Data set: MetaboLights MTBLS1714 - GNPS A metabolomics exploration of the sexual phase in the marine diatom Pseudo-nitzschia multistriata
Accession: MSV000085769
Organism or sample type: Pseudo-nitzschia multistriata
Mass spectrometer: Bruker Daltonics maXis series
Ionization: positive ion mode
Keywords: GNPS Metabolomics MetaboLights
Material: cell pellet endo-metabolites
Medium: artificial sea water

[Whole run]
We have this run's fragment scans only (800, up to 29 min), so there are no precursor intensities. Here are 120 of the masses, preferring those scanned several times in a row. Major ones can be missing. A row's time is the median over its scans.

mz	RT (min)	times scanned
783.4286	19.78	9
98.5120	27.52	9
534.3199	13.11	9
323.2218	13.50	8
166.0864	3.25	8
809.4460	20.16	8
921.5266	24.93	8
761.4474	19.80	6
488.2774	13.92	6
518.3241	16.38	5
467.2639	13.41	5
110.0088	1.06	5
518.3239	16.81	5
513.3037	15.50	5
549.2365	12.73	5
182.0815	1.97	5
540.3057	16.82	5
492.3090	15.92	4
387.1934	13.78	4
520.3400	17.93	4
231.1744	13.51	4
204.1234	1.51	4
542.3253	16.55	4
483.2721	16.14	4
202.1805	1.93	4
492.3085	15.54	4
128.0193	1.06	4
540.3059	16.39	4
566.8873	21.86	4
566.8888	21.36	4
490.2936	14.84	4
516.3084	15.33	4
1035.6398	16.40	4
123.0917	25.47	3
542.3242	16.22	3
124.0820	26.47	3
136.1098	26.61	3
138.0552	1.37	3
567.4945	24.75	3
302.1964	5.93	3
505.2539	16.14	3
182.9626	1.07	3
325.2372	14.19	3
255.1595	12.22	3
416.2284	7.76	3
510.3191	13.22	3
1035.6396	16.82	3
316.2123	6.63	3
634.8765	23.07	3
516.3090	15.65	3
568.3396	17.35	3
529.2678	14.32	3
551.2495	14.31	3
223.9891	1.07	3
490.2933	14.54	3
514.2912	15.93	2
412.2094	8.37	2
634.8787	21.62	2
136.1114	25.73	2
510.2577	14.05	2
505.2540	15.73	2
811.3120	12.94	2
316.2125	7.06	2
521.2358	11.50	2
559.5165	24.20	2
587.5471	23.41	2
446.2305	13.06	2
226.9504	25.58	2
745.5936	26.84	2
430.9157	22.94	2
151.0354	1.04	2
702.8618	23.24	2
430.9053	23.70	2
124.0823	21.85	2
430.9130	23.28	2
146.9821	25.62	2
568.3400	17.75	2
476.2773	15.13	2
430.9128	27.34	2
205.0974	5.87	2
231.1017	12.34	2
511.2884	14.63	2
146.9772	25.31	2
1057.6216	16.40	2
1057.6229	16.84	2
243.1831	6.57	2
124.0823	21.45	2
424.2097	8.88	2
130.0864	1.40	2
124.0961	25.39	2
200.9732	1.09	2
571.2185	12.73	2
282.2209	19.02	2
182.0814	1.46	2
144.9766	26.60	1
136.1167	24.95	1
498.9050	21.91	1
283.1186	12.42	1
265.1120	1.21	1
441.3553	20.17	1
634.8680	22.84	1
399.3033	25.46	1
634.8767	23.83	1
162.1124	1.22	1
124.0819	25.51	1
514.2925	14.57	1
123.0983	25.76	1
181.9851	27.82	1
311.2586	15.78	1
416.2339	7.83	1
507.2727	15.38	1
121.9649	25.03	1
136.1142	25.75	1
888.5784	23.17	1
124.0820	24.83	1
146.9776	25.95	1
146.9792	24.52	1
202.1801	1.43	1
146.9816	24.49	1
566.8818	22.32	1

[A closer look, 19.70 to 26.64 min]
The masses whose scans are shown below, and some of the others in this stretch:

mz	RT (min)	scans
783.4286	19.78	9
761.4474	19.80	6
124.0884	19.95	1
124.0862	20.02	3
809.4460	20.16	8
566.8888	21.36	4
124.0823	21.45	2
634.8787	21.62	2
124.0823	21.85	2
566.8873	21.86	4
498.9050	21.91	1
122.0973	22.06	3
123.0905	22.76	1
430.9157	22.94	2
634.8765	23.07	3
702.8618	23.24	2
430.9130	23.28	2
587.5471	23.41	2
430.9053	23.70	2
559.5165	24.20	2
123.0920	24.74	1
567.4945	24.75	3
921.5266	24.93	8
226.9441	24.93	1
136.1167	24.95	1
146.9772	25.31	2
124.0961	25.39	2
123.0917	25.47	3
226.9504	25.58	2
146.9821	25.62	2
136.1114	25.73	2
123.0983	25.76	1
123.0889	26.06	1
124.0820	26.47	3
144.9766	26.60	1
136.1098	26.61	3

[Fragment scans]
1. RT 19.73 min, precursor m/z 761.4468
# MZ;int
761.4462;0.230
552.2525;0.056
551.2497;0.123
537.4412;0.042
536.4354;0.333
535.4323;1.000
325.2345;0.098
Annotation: A weak lead: SQDG 28:0, C37H70O12S, [M+Na]+. This scan alone may not settle the call. Estimated probability 0.55.
Fragment ions: m/z 761.4462 C37H70NaO12S+ (precursor); m/z 325.2345 C17H34NaO4+

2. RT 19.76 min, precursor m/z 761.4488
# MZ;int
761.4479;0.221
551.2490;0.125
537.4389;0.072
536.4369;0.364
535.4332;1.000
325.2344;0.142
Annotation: A weak lead: SQDG 28:0, C37H70O12S, [M+Na]+. This scan alone may not settle the call. Estimated probability 0.63.
Fragment ions: m/z 761.4479 C37H70NaO12S+ (precursor); m/z 551.2490 C23H44NaO11S+; m/z 325.2344 C17H34NaO4+

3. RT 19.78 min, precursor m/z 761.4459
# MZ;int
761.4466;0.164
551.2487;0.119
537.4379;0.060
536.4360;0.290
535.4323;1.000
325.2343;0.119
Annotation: A weak lead: SQDG 28:0, C37H70O12S, [M+Na]+. This scan alone may not settle the call. Estimated probability 0.59.
Fragment ions: m/z 761.4466 C37H70NaO12S+ (precursor); m/z 551.2487 C23H44NaO11S+; m/z 325.2343 C17H34NaO4+

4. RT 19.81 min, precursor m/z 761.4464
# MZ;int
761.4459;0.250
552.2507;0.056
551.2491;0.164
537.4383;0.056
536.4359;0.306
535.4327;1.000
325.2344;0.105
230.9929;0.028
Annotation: A weak lead: SQDG 28:0, C37H70O12S, [M+Na]+. This scan alone may not settle the call. Estimated probability 0.62.
Fragment ions: m/z 761.4459 C37H70NaO12S+ (precursor); m/z 551.2491 C23H44NaO11S+; m/z 325.2344 C17H34NaO4+

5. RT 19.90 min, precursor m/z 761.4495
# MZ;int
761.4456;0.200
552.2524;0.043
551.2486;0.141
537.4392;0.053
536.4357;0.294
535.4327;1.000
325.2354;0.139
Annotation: A weak lead: SQDG 28:0, C37H70O12S, [M+Na]+. This scan alone may not settle the call. Estimated probability 0.63.
Fragment ions: m/z 761.4456 C37H70NaO12S+ (precursor); m/z 551.2486 C23H44NaO11S+; m/z 325.2354 C17H34NaO4+

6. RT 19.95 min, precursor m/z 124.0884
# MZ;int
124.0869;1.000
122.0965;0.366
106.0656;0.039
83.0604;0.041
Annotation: Likely formula C6H9N3 ([M+H]+, ion C6H10N3+).

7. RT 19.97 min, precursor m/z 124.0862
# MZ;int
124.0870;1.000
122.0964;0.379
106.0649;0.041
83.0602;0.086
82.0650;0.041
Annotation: Likely formula C6H9N3 ([M+H]+, ion C6H10N3+).

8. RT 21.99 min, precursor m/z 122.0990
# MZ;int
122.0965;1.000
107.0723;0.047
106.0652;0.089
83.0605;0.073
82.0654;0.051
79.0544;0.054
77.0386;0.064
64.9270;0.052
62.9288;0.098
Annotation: Likely formula C8H11N ([M+H]+, ion C8H12N+). Estimated probability 0.89.
Fragment ions: m/z 122.0965 C8H12N+ (precursor); m/z 107.0723 C7H9N+•; m/z 106.0652 C7H8N+ (loss of CH4); m/z 82.0654 C5H8N+ (loss of C3H4); m/z 79.0544 C6H7+ (loss of C2H5N); m/z 77.0386 C6H5+ (loss of C2H7N)
Possible structures for C8H11N [M+H]+ (probability): 2,5-Xylidine, Cc1ccc(C)c(N)c1 11%; 3,5-Xylidine, Cc1cc(C)cc(N)c1 11%; N,N-Dimethylaniline, CN(C)c1ccccc1 9%; 2,3-Xylidine, Cc1cccc(N)c1C 9%; 2,4-Dimethylaniline, Cc1ccc(N)c(C)c1 8%; other 52%

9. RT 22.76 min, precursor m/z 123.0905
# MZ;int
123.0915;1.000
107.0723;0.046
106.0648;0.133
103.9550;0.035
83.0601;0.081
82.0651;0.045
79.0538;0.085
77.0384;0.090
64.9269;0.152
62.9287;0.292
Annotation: Likely formula C7H10N2 ([M+H]+, ion C7H11N2+). Estimated probability 0.87.
Fragment ions: m/z 123.0915 C7H11N2+ (precursor); m/z 107.0723 C7H9N+•; m/z 106.0648 C7H8N+ (loss of NH3); m/z 83.0601 C4H7N2+ (loss of C3H4); m/z 82.0651 C5H8N+ (loss of C2H3N); m/z 79.0538 C6H7+ (loss of CH4N2); m/z 77.0384 C6H5+ (loss of CH6N2)
Possible structures for C7H10N2 [M+H]+ (probability): 2,6-diaminotoluene, Cc1c(N)cccc1N 11%; 2,3-Diaminotoluene, Cc1cccc(N)c1N 11%; 3,4-Diaminotoluene, Cc1ccc(N)c(N)c1 10%; 2,4-Diaminotoluene, Cc1ccc(N)cc1N 3%; other 65%

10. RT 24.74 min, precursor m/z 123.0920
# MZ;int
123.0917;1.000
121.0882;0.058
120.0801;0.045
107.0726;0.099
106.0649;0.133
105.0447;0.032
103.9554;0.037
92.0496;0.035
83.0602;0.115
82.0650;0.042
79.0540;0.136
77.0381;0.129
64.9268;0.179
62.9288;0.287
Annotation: Likely formula C7H10N2 ([M+H]+, ion C7H11N2+). Estimated probability 0.88.
Fragment ions: m/z 107.0726 C7H9N+•; m/z 106.0649 C7H8N+ (loss of NH3); m/z 92.0496 C6H6N+ (loss of CH5N); m/z 83.0602 C4H7N2+ (loss of C3H4); m/z 82.0650 C5H8N+ (loss of C2H3N); m/z 79.0540 C6H7+ (loss of CH4N2); m/z 77.0381 C6H5+ (loss of CH6N2)
Possible structures for C7H10N2 [M+H]+ (probability): 2,6-diaminotoluene, Cc1c(N)cccc1N 16%; 2,3-Diaminotoluene, Cc1cccc(N)c1N 13%; 3,4-Diaminotoluene, Cc1ccc(N)c(N)c1 6%; 2,4-Diaminotoluene, Cc1ccc(N)cc1N 3%; other 62%

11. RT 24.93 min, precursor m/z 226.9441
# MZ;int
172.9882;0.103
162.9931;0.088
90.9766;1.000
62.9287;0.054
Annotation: Likely inorganic or metal-containing ion. Estimated probability 0.80.

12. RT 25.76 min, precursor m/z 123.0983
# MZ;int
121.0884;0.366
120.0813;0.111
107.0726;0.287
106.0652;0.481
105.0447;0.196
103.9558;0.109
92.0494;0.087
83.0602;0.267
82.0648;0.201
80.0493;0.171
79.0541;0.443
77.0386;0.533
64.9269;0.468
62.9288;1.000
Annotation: Formula: undetermined. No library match.

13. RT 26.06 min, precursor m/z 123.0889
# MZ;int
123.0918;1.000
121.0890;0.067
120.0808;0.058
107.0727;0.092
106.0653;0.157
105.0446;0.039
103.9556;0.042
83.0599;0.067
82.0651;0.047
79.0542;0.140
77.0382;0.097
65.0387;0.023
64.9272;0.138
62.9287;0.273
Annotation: Formula: undetermined. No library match.

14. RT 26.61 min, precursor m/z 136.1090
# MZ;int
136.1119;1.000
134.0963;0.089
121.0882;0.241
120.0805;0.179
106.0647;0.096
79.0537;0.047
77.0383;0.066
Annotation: Formula: undetermined. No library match.

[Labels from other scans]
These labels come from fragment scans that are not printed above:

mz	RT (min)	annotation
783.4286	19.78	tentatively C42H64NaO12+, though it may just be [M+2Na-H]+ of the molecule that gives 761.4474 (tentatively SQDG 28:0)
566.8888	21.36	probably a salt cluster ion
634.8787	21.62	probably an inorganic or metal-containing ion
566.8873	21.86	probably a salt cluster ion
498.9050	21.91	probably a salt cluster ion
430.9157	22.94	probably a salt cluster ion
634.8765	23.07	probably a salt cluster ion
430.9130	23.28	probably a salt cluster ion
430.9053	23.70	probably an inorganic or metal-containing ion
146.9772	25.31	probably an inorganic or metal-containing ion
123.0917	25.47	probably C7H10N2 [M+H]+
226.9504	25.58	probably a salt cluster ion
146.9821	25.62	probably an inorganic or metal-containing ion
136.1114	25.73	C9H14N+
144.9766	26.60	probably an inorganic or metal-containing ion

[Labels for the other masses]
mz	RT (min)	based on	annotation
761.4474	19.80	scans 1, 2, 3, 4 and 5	tentatively SQDG 28:0, C37H70O12S [M+Na]+
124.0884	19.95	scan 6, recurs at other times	probably C6H9N3 [M+H]+ (perhaps background, or a peak's tail)
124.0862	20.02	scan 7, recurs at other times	probably C6H9N3 [M+H]+ (perhaps background, or a peak's tail)
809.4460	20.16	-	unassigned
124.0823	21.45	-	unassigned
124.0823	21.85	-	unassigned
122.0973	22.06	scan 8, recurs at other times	probably C8H11N [M+H]+ (perhaps background, or a peak's tail)
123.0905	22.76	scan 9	probably C7H10N2 [M+H]+
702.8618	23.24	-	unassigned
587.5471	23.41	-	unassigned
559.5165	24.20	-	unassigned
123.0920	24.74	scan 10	probably C7H10N2 [M+H]+
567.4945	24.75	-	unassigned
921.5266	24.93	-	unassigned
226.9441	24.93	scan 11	probably an inorganic or metal-containing ion
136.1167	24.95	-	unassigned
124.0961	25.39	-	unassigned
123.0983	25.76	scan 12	unassigned
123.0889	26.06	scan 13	unassigned
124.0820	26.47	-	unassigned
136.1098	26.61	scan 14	unassigned